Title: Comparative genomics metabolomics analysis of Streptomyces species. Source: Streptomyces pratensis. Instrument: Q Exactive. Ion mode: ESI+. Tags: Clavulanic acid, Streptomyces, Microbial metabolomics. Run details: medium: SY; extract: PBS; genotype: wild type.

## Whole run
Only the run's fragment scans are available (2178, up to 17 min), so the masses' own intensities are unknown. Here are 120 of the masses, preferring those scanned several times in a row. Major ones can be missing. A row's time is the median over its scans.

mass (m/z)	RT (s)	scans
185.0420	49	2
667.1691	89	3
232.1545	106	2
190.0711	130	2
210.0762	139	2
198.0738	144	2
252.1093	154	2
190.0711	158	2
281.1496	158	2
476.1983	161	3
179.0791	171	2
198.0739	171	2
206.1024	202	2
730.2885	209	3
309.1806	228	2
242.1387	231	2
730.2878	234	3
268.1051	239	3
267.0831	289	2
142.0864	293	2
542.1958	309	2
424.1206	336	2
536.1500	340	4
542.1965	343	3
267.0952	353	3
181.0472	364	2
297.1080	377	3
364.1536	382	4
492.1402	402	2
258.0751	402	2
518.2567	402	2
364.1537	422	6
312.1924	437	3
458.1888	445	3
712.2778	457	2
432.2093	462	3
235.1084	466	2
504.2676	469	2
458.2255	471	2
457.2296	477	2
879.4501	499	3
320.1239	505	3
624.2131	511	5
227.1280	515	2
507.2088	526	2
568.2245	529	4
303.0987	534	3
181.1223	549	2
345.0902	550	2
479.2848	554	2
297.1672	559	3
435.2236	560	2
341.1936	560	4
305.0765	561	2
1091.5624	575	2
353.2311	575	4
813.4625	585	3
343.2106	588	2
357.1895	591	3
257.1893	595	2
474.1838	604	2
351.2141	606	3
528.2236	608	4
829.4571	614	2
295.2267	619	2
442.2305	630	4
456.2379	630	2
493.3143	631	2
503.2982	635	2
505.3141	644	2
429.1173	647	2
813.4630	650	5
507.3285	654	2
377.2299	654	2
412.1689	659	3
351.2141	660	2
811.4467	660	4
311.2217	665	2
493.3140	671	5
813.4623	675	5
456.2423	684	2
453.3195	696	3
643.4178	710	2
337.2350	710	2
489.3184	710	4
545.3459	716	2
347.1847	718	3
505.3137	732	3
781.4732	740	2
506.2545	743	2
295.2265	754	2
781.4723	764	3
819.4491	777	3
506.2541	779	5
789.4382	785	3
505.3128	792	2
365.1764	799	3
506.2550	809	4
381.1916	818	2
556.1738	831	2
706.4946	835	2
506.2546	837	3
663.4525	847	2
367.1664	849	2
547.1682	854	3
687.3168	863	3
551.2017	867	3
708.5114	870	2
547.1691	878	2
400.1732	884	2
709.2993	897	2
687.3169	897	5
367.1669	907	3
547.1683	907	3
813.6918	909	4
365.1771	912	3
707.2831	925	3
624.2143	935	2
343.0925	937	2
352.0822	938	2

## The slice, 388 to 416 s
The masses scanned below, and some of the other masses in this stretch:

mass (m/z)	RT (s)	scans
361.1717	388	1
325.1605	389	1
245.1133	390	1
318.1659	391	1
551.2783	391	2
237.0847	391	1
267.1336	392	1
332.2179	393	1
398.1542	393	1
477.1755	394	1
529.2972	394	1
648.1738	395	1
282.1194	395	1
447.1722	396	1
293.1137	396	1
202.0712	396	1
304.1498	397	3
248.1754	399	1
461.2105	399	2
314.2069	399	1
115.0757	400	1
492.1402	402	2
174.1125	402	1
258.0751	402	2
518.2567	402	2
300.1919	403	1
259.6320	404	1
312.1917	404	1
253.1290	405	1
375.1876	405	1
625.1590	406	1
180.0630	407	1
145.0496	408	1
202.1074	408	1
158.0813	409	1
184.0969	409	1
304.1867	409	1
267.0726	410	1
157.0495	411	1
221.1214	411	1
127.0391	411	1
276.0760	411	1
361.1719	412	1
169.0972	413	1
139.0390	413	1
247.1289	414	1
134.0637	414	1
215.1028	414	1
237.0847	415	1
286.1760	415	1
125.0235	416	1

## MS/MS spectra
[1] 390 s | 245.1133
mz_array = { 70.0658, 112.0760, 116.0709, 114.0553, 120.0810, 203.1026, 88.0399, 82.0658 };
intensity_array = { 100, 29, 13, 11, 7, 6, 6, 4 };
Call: Likely formula C10H16N2O5 ([M+H]+, ion C10H17N2O5+). Estimated probability 0.98.
Candidates for C10H16N2O5 [M+H]+, with the chance of each:
  CC(=O)N1CCCC1C(=O)NC(CO)C(=O)O (in silico): 0.09
  Prolylglutamic acid, O=C(O)CCC(NC(=O)C1CCCN1)C(=O)O: 0.03
  not listed: 0.88
Annotated peaks:
  70.0658 = C4H8N+ (C6H9NO5 lost)
  82.0658 = C5H8N+ (C5H9NO5 lost)
  88.0399 = C3H6NO2+ (C7H11NO3 lost)
  112.0760 = C6H10NO+ (C4H7NO4 lost)
  114.0553 = C5H8NO2+ (C5H9NO3 lost)
  116.0709 = C5H10NO2+ (C5H7NO3 lost)
  120.0810 = C8H10N+ (C2H7NO5 lost)
  203.1026 = C8H15N2O4+ (C2H2O lost)

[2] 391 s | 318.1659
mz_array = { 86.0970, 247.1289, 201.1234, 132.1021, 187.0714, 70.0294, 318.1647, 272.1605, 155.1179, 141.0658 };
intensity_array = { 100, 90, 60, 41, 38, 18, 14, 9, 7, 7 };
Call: Likely formula C13H23N3O6 ([M+H]+, ion C13H24N3O6+). Estimated probability 0.92.
Annotated peaks:
  70.0294 = C3H4NO+
  86.0970 = C5H12N+
  132.1021 = C6H14NO2+ (C7H10N2O4 lost)
  141.0658 = C6H9N2O2+ (C7H15NO4 lost)
  155.1179 = C8H15N2O+ (C5H9NO5 lost)
  187.0714 = C7H11N2O4+ (C6H13NO2 lost)
  201.1234 = C9H17N2O3+ (C4H7NO3 lost)
  247.1289 = C10H19N2O5+ (C3H5NO lost)
  272.1605 = C12H22N3O4+ (CH2O2 lost)
  318.1647 = C13H24N3O6+ (precursor)

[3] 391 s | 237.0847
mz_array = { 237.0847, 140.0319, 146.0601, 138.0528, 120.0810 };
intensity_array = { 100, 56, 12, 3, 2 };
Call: Likely formula C9H14N2O4 ([M+Na]+, ion C9H14N2NaO4+). Estimated probability 0.97.
Candidates for C9H14N2O4 [M+Na]+, with the chance of each:
  NC(=O)CCC(=O)N1CCCC1C(=O)O (in silico): 0.12
  not listed: 0.88
Annotated peaks:
  120.0810 = C8H10N+ (CH4NNaO4 lost)
  138.0528 = C5H9NNaO2+ (C4H5NO2 lost)
  140.0319 = C4H7NNaO3+ (C5H7NO lost)
  146.0601 = C9H8NO+
  237.0847 = C9H14N2NaO4+ (precursor)

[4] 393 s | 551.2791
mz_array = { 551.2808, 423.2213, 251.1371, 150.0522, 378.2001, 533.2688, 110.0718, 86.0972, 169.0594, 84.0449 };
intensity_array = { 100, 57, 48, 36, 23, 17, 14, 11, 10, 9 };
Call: Precursor loses H2O to 533.2688. Small ions: 110.0718 C5H8N3+, 84.0449 C4H6NO+. No confident formula. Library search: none.

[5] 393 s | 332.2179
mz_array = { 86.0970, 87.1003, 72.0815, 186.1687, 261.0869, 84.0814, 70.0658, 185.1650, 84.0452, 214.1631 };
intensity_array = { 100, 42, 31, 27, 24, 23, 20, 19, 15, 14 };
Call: Likely formula C15H29N3O5 ([M+H]+, ion C15H30N3O5+). Estimated probability 0.95.
Annotated peaks:
  70.0658 = C4H8N+
  72.0815 = C4H10N+
  84.0452 = C4H6NO+
  84.0814 = C5H10N+
  86.0970 = C5H12N+
  185.1650 = C10H21N2O+ (C5H9NO4 lost)

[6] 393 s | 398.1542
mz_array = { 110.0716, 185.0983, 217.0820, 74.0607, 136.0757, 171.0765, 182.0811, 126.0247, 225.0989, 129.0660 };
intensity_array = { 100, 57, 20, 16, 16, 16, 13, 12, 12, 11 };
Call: Small ions: 171.0765 C7H11N2O3+, 136.0757 C8H10NO+, 129.0660 C5H9N2O2+, 110.0716 C5H8N3+, 74.0607 C3H8NO+. No confident formula. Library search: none.

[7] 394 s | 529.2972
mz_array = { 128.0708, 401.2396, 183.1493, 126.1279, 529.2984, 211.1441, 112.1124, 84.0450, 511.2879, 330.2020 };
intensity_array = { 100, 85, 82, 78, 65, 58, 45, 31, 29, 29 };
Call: Precursor loses H2O to 511.2879. Small ions: 128.0708 C6H10NO2+, 126.1279 C8H16N+, 112.1124 C7H14N+, 84.0450 C4H6NO+. No confident formula. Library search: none.

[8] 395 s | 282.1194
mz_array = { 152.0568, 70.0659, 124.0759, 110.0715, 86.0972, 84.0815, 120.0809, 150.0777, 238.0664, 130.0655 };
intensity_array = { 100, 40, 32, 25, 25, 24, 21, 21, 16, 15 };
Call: Tentative composition C11H16N5O4+. Estimated probability 0.57.
Annotated peaks:
  70.0659 = C4H8N+
  84.0815 = C5H10N+ (C6H6N4O4 lost)
  86.0972 = C5H12N+ (C6H4N4O4 lost)
  110.0715 = C5H8N3+ (C6H8N2O4 lost)
  120.0809 = C8H10N+ (C3H6N4O4 lost)
  124.0759 = C7H10NO+ (C4H6N4O3 lost)
  130.0655 = C9H8N+ (C2H8N4O4 lost)
  150.0777 = C6H8N5+ (C5H8O4 lost)
  152.0568 = C5H6N5O+ (C6H10O3 lost)

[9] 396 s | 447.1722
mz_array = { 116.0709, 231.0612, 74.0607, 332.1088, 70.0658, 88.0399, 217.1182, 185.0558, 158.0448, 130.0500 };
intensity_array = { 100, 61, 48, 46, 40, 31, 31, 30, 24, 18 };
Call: Likely formula C17H26N4O10 ([M+H]+, ion C17H27N4O10+). Estimated probability 1.00. Class: Polypeptides.
Candidates for C17H26N4O10 [M+H]+, with the chance of each:
  CC(O)C(NC(=O)C(CC(=O)O)NC(=O)C(N)CC(=O)O)C(=O)N1CCCC1C(=O)O (in silico): 0.16
  not listed: 0.84
Annotated peaks:
  70.0658 = C4H8N+
  74.0607 = C3H8NO+
  88.0399 = C3H6NO2+
  116.0709 = C5H10NO2+
  130.0500 = C5H8NO3+
  158.0448 = C6H8NO4+
  185.0558 = C7H9N2O4+
  217.1182 = C9H17N2O4+
  231.0612 = C8H11N2O6+
  332.1088 = C12H18N3O8+ (C5H9NO2 lost)

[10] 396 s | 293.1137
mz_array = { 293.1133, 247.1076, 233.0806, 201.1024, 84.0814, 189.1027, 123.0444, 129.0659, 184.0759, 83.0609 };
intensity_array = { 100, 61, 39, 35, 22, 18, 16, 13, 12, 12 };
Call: Likely formula C14H16N2O5 ([M+H]+, ion C14H17N2O5+). Estimated probability 0.80.
Annotated peaks:
  83.0609 = C4H7N2+
  84.0814 = C5H10N+
  123.0444 = C7H7O2+ (C7H10N2O3 lost)
  129.0659 = C5H9N2O2+ (C9H8O3 lost)
  184.0759 = C12H10NO+ (C2H7NO4 lost)
  189.1027 = C11H13N2O+ (C3H4O4 lost)
  201.1024 = C12H13N2O+ (C2H4O4 lost)
  233.0806 = C13H13O4+ (CH4N2O lost)
  247.1076 = C13H15N2O3+ (CH2O2 lost)
  293.1133 = C14H17N2O5+ (precursor)

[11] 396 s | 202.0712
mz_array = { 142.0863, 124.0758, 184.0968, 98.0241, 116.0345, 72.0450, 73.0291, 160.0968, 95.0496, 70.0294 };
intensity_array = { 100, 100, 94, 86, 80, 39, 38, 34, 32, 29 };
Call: Tentative composition C8H12NO5+. Estimated probability 0.90.
Annotated peaks:
  70.0294 = C3H4NO+ (C5H8O4 lost)
  72.0450 = C3H6NO+ (C5H6O4 lost)
  73.0291 = C3H5O2+ (C5H7NO3 lost)
  95.0496 = C6H7O+ (C2H5NO4 lost)
  98.0241 = C4H4NO2+ (C4H8O3 lost)
  116.0345 = C4H6NO3+ (C4H6O2 lost)
  124.0758 = C7H10NO+ (CH2O4 lost)

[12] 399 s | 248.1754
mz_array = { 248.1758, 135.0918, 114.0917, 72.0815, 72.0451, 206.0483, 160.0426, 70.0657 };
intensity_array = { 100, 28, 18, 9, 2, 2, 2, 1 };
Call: Tentative composition C14H22N3O+. Estimated probability 0.58.
Annotated peaks:
  70.0657 = C4H8N+ (C10H14N2O lost)
  72.0451 = C3H6NO+ (C11H16N2 lost)
  72.0815 = C4H10N+ (C10H12N2O lost)
  114.0917 = C6H12NO+ (C8H10N2 lost)
  135.0918 = C8H11N2+ (C6H11NO lost)
  248.1758 = C14H22N3O+ (precursor)

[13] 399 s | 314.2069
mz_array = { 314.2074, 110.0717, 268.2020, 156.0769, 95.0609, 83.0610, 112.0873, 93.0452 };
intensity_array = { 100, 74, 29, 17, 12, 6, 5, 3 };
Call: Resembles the [M+H]+ spectrum of a known compound (CCCCCCCCC(=O)NC(Cc1c[nH]cn1)C(=O)O, m/z 296.1969); the precursor differs by +H2O. That gives C15H28N3O4+. Suggests water added: a hydrated form, or a less dehydrated ion of the same compound. Treat the relationship as a lead only.
Annotated peaks:
  83.0610 = C4H7N2+
  93.0452 = C5H5N2+
  95.0609 = C5H7N2+
  110.0717 = C5H8N3+
  112.0873 = C5H10N3+
  156.0769 = C6H10N3O2+ (C9H18O2 lost)
  268.2020 = C14H26N3O2+ (CH2O2 lost)
  314.2074 = C15H28N3O4+ (precursor)

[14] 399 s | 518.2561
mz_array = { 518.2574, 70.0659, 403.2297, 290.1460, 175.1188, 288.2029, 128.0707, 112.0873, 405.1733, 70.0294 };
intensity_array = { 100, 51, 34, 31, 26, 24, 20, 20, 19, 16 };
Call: Likely formula C20H35N7O9 ([M+H]+, ion C20H36N7O9+). Estimated probability 0.98.
Annotated peaks:
  70.0294 = C3H4NO+
  70.0659 = C4H8N+
  112.0873 = C5H10N3+
  128.0707 = C6H10NO2+
  175.1188 = C6H15N4O2+
  288.2029 = C12H26N5O3+
  290.1460 = C10H20N5O5+
  403.2297 = C16H31N6O6+ (C4H5NO3 lost)
  405.1733 = C14H25N6O8+ (C6H11NO lost)
  518.2574 = C20H36N7O9+ (precursor)

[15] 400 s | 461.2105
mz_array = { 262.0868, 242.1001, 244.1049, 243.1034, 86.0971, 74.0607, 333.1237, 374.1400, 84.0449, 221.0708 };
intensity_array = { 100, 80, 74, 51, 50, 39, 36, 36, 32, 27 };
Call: Small ions: 86.0971 C5H12N+, 84.0449 C4H6NO+, 74.0607 C3H8NO+. No confident formula. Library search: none.

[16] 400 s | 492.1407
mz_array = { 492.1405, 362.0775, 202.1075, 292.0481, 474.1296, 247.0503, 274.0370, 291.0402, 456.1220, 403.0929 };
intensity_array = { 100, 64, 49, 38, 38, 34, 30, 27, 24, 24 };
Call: No confident formula. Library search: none.

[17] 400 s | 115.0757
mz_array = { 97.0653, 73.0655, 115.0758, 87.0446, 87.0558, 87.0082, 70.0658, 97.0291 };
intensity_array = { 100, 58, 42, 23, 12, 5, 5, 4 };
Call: Likely formula C6H10O2 ([M+H]+, ion C6H11O2+). Estimated probability 0.97.
Candidates for C6H10O2 [M+H]+, with the chance of each:
  5-Hexanolide, CC1CCCC(=O)O1: 0.18
  3-hexenoic acid, CCC=CCC(=O)O: 0.08
  Hexane-2,5-dione, CC(=O)CCC(C)=O: 0.04
  4-ethyl-4-methyloxetan-2-one, CCC1(C)CC(=O)O1: 0.03
  Gamma-Caprolactone, CCC1CCC(=O)O1: 0.03
  not listed: 0.64
Annotated peaks:
  73.0655 = C4H9O+ (C2H2O lost)
  87.0446 = C4H7O2+ (C2H4 lost)
  97.0653 = C6H9O+ (H2O lost)
  115.0758 = C6H11O2+ (precursor)

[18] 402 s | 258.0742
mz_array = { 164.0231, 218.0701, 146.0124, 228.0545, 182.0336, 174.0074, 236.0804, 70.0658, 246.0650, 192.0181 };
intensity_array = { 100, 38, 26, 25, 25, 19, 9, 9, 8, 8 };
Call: Likely metal adduct ion. Estimated probability 0.53.

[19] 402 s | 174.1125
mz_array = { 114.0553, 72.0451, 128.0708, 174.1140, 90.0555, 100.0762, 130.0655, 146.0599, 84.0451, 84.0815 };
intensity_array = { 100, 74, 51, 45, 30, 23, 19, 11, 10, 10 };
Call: Likely formula C8H15NO3 ([M+H]+, ion C8H16NO3+). Estimated probability 0.91.
Candidates for C8H15NO3 [M+H]+, with the chance of each:
  CC(=O)CC(C)NC(C)C(=O)O: 0.08
  isovalerylalanine, CC(C)CC(=O)NC(C)C(=O)O: 0.05
  not listed: 0.87
Annotated peaks:
  72.0451 = C3H6NO+ (C5H10O2 lost)
  84.0451 = C4H6NO+ (C4H10O2 lost)
  84.0815 = C5H10N+ (C3H6O3 lost)
  90.0555 = C3H8NO2+ (C5H8O lost)
  100.0762 = C5H10NO+ (C3H6O2 lost)
  114.0553 = C5H8NO2+ (C3H8O lost)
  128.0708 = C6H10NO2+ (C2H6O lost)
  174.1140 = C8H16NO3+ (precursor)

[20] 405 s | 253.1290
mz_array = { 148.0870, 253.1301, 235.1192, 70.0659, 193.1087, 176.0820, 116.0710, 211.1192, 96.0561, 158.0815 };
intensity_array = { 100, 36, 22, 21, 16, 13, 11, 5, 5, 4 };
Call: Precursor loses H2O to 235.1192, C2H4O2 to 193.1087. Formula candidates: C11H17N4O3+ 0.76. The first would be C11H16N4O3 as [M+H]+. Assuming C11H17N4O3+: peaks explained: 235.1192 C11H15N4O2+, 211.1192 C9H15N4O2+, 193.1087 C9H13N4O+, 176.0820 C9H10N3O+, 158.0815 C7H12NO3+, 148.0870 C8H10N3+, 116.0710 C5H10NO2+, 96.0561 C4H6N3+, 70.0659 C4H8N+. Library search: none.

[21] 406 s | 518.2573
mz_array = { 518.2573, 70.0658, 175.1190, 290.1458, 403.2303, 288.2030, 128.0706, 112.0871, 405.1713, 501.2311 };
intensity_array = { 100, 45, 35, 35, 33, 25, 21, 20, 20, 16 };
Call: Likely formula C20H35N7O9 ([M+H]+, ion C20H36N7O9+). Estimated probability 0.98.
Annotated peaks:
  70.0658 = C4H8N+
  112.0871 = C5H10N3+
  128.0706 = C6H10NO2+
  175.1190 = C6H15N4O2+
  288.2030 = C12H26N5O3+
  290.1458 = C10H20N5O5+
  403.2303 = C16H31N6O6+ (C4H5NO3 lost)
  501.2311 = C20H33N6O9+ (NH3 lost)
  518.2573 = C20H36N7O9+ (precursor)

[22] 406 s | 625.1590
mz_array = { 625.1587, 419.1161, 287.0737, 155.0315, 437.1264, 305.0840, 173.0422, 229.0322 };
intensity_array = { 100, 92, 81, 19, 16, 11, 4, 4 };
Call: Likely formula C22H34O19 ([M+Na]+, ion C22H34NaO19+). Estimated probability 0.82.
Candidates for C22H34O19 [M+Na]+, with the chance of each:
  Ribocitrin, O=C(O)CCC(CC(=O)O)(OC1OC(CO)C(OC2OC(CO)C(O)C2OC2OC(CO)C(O)C2O)C1O)C(=O)O: 0.46
  O=C(O)CCC(CC(=O)O)(OC1OC(CO)C(OC2OC(CO)C(O)C2O)C1OC1OC(CO)C(O)C1O)C(=O)O: 0.18
  not listed: 0.36
Annotated peaks:
  155.0315 = C5H8NaO4+
  173.0422 = C5H10NaO5+
  229.0322 = C7H10NaO7+
  287.0737 = C10H16NaO8+
  305.0840 = C10H18NaO9+
  419.1161 = C15H24NaO12+
  437.1264 = C15H26NaO13+ (C7H8O6 lost)
  625.1587 = C22H34NaO19+ (precursor)

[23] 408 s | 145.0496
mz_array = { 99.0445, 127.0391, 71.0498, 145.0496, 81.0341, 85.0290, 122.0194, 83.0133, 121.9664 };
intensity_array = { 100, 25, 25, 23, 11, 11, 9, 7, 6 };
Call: Composition C6H9O4+; not identified further. Estimated probability 1.00.
Annotated peaks:
  71.0498 = C4H7O+ (C2H2O3 lost)
  81.0341 = C5H5O+ (CH2O2 + H2O lost)
  83.0133 = C4H3O2+ (C2H6O2 lost)
  85.0290 = C4H5O2+ (C2H4O2 lost)
  99.0445 = C5H7O2+ (CH2O2 lost)
  127.0391 = C6H7O3+ (H2O lost)
  145.0496 = C6H9O4+ (precursor)

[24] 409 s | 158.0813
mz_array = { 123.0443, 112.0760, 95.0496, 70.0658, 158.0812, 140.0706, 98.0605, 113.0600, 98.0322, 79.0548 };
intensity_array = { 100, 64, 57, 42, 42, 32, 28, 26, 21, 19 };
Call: Composition C7H12NO3+; not identified further. Estimated probability 0.99.
Annotated peaks:
  70.0658 = C4H8N+ (C3H4O3 lost)
  79.0548 = C6H7+ (CH5NO3 lost)
  95.0496 = C6H7O+ (CH5NO2 lost)
  98.0605 = C5H8NO+ (C2H4O2 lost)
  112.0760 = C6H10NO+ (CH2O2 lost)
  113.0600 = C6H9O2+ (CH3NO lost)
  123.0443 = C7H7O2+ (H2O + NH3 lost)
  140.0706 = C7H10NO2+ (H2O lost)
  158.0812 = C7H12NO3+ (precursor)

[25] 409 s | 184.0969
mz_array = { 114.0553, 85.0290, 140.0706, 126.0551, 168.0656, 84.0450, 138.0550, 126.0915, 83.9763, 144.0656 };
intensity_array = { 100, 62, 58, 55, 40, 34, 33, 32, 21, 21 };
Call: Tentative composition C9H14NO3+. Estimated probability 0.77.
Annotated peaks:
  84.0450 = C4H6NO+ (C5H8O2 lost)
  85.0290 = C4H5O2+ (C5H9NO lost)
  114.0553 = C5H8NO2+ (C4H6O lost)
  126.0551 = C6H8NO2+ (C3H6O lost)
  126.0915 = C7H12NO+ (C2H2O2 lost)
  138.0550 = C7H8NO2+ (C2H6O lost)
  140.0706 = C7H10NO2+ (C2H4O lost)
  144.0656 = C6H10NO3+ (C3H4 lost)
  168.0656 = C8H10NO3+ (CH4 lost)

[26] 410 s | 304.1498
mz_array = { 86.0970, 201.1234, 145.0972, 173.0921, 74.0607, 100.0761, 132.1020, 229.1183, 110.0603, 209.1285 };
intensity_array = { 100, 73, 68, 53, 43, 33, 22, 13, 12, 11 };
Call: Likely formula C12H21N3O6 ([M+H]+, ion C12H22N3O6+). Estimated probability 0.95.
Annotated peaks:
  74.0607 = C3H8NO+
  86.0970 = C5H12N+
  100.0761 = C5H10NO+
  110.0603 = C6H8NO+ (C6H14N2O5 lost)
  132.1020 = C6H14NO2+ (C6H8N2O4 lost)
  145.0972 = C6H13N2O2+ (C6H9NO4 lost)
  173.0921 = C7H13N2O3+ (C5H9NO3 lost)
  201.1234 = C9H17N2O3+ (C3H5NO3 lost)
  209.1285 = C11H17N2O2+ (CH5NO4 lost)
  229.1183 = C10H17N2O4+ (C2H5NO2 lost)

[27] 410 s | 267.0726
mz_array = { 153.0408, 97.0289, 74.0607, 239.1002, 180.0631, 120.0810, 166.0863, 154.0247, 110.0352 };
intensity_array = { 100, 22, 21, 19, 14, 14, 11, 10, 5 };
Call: Likely formula C10H10N4O5 ([M+H]+, ion C10H11N4O5+). Estimated probability 0.70.
Annotated peaks:
  97.0289 = C5H5O2+ (C5H6N4O3 lost)
  110.0352 = C4H4N3O+ (C6H7NO4 lost)
  120.0810 = C8H10N+ (C2HN3O5 lost)
  153.0408 = C5H5N4O2+ (C5H6O3 lost)
  154.0247 = C5H4N3O3+ (C5H7NO2 lost)

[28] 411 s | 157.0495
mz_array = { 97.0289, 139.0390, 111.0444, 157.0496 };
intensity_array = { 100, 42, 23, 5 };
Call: Likely formula C7H8O4 ([M+H]+, ion C7H9O4+). Estimated probability 0.74.
Candidates for C7H8O4 [M+H]+, with the chance of each:
  4-carboxymethyl-3-methylbut-2-en-1,4-olide, CC1=CC(=O)OC1CC(=O)O: 0.12
  3-(5-oxo-2H-furan-4-yl)propanoic acid, O=C(O)CCC1=CCOC1=O: 0.04
  not listed: 0.84
Annotated peaks:
  97.0289 = C5H5O2+ (C2H4O2 lost)
  111.0444 = C6H7O2+ (CH2O2 lost)
  139.0390 = C7H7O3+ (H2O lost)
  157.0496 = C7H9O4+ (precursor)

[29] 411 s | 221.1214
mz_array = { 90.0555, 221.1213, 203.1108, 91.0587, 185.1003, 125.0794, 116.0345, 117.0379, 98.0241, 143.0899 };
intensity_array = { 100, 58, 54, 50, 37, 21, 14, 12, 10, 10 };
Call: Composition C9H18NO5+; not identified further. The selected precursor is its M+1 isotope peak.

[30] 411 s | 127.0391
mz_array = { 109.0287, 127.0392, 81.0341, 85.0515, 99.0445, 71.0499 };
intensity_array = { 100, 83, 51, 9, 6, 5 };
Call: Composition C6H7O3+; not identified further. Estimated probability 1.00.
Annotated peaks:
  71.0499 = C4H7O+ (C2O2 lost)
  81.0341 = C5H5O+ (CH2O2 lost)
  99.0445 = C5H7O2+ (CO lost)
  109.0287 = C6H5O2+ (H2O lost)
  127.0392 = C6H7O3+ (precursor)

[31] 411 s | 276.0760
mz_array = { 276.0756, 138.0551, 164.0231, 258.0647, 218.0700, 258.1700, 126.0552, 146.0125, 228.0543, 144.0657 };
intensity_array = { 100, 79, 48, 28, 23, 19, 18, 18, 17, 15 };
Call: Small ions: 144.0657 C6H10NO3+, 138.0551 C7H8NO2+, 126.0552 C6H8NO2+. No confident formula. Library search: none.

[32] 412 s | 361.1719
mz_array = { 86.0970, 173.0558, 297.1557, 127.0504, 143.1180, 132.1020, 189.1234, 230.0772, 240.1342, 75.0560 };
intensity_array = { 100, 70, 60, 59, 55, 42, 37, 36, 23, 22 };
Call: Likely formula C14H24N4O7 ([M+H]+, ion C14H25N4O7+). Estimated probability 0.95.
Annotated peaks:
  75.0560 = C2H7N2O+
  86.0970 = C5H12N+
  127.0504 = C5H7N2O2+
  132.1020 = C6H14NO2+
  143.1180 = C7H15N2O+
  173.0558 = C6H9N2O4+ (C8H16N2O3 lost)
  189.1234 = C8H17N2O3+ (C6H8N2O4 lost)
  230.0772 = C8H12N3O5+ (C6H13NO2 lost)
  240.1342 = C11H18N3O3+ (C3H7NO4 lost)
  297.1557 = C13H21N4O4+ (CH2O2 + H2O lost)

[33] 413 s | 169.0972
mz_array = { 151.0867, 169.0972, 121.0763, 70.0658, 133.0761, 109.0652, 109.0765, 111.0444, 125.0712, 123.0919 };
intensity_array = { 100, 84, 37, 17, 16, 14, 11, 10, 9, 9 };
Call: Composition C8H13N2O2+; not identified further. Estimated probability 1.00.
Annotated peaks:
  70.0658 = C4H8N+ (C4H5NO2 lost)
  109.0652 = C7H9O+ (CH4N2O lost)
  109.0765 = C6H9N2+ (C2H4O2 lost)
  111.0444 = C6H7O2+ (C2H6N2 lost)
  121.0763 = C7H9N2+ (CH4O2 lost)
  123.0919 = C7H11N2+ (CH2O2 lost)
  125.0712 = C6H9N2O+ (C2H4O lost)
  133.0761 = C8H9N2+ (2 H2O lost)
  151.0867 = C8H11N2O+ (H2O lost)
  169.0972 = C8H13N2O2+ (precursor)

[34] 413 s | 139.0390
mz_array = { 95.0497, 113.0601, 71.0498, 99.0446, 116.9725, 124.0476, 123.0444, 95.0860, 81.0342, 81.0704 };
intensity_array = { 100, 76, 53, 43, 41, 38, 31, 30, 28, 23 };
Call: Precursor loses CO2 to 95.0497. Small ions: 123.0444 C7H7O2+, 99.0446 C5H7O2+, 95.0497 C6H7O+, 81.0342 C5H5O+, 71.0498 C4H7O+. No confident formula. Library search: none.

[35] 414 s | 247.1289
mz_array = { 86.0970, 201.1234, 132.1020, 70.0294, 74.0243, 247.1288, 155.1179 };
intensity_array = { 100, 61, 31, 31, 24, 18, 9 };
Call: Likely formula C10H18N2O5 ([M+H]+, ion C10H19N2O5+). Estimated probability 0.99.
Candidates for C10H18N2O5 [M+H]+, with the chance of each:
  beta-Aspartylleucine, CC(C)CC(NC(=O)CC(N)C(=O)O)C(=O)O: 0.37
  Asp-Ile, CCC(C)C(NC(=O)C(N)CC(=O)O)C(=O)O: 0.03
  not listed: 0.60
Annotated peaks:
  70.0294 = C3H4NO+ (C7H15NO4 lost)
  74.0243 = C2H4NO2+ (C8H15NO3 lost)
  86.0970 = C5H12N+ (C5H7NO5 lost)
  132.1020 = C6H14NO2+ (C4H5NO3 lost)
  155.1179 = C8H15N2O+ (C2H4O4 lost)
  201.1234 = C9H17N2O3+ (CH2O2 lost)
  247.1288 = C10H19N2O5+ (precursor)

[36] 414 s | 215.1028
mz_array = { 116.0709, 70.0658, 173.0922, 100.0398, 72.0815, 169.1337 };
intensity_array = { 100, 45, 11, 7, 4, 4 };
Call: Composition C9H15N2O4+; not identified further. Estimated probability 1.00.
Annotated peaks:
  70.0658 = C4H8N+ (C5H7NO4 lost)
  72.0815 = C4H10N+ (C5H5NO4 lost)
  100.0398 = C4H6NO2+ (C5H9NO2 lost)
  116.0709 = C5H10NO2+ (C4H5NO2 lost)
  173.0922 = C7H13N2O3+ (C2H2O lost)

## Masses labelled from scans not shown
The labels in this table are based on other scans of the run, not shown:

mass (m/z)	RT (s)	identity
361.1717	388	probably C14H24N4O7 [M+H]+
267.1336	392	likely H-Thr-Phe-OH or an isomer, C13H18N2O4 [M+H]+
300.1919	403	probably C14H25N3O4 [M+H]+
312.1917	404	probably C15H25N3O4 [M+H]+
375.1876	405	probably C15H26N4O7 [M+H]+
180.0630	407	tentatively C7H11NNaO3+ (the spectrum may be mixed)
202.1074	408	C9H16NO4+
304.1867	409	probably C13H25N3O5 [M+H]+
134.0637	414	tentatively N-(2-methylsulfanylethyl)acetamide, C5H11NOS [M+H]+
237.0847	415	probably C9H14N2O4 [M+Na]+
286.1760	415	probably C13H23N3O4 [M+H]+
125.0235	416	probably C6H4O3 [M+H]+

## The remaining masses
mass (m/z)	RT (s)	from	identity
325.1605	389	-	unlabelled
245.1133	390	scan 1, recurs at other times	probably C10H16N2O5 [M+H]+ (perhaps background, or a peak's tail)
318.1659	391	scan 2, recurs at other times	probably C13H23N3O6 [M+H]+ (perhaps background, or a peak's tail)
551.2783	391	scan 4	unlabelled
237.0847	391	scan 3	probably C9H14N2O4 [M+Na]+
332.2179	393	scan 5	probably C15H29N3O5 [M+H]+
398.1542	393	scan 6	unlabelled
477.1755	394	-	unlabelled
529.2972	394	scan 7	unlabelled
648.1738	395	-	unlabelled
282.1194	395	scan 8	tentatively C11H16N5O4+
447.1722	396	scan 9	probably C17H26N4O10 [M+H]+
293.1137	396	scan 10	probably C14H16N2O5 [M+H]+
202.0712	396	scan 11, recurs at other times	tentatively C8H12NO5+ (perhaps background, or a peak's tail)
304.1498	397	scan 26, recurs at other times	probably C12H21N3O6 [M+H]+ (perhaps background, or a peak's tail)
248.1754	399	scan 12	tentatively C14H22N3O+
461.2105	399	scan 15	unlabelled
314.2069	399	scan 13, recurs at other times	C15H28N3O4+ (perhaps background, or a peak's tail)
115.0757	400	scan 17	probably C6H10O2 [M+H]+
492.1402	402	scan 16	unlabelled
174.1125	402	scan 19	probably C8H15NO3 [M+H]+
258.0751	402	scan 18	probably a metal adduct ion
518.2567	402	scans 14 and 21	probably C20H35N7O9 [M+H]+
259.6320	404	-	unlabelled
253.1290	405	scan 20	unlabelled
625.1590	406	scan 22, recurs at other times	probably C22H34O19 [M+Na]+ (perhaps background, or a peak's tail)
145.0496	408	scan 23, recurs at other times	C6H9O4+ (perhaps background, or a peak's tail)
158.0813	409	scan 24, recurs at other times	C7H12NO3+ (perhaps background, or a peak's tail)
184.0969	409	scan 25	tentatively C9H14NO3+
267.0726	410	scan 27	probably C10H10N4O5 [M+H]+
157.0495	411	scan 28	probably C7H8O4 [M+H]+
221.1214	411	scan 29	perhaps an isotope peak of C9H18NO5+
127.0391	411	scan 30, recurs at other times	C6H7O3+ (perhaps background, or a peak's tail)
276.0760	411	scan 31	unlabelled
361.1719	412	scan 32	probably C14H24N4O7 [M+H]+
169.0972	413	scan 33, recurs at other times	C8H13N2O2+ (perhaps background, or a peak's tail)
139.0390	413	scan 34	unlabelled
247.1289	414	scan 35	probably C10H18N2O5 [M+H]+
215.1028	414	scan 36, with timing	probably [M+H]+ of the molecule that gives 237.0847 (C9H14N2O4)

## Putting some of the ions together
- At 415 s, 2 masses probably come from one molecule, C9H14N2O4: 237.0847 [M+Na]+ and 215.1028 [M+H]+.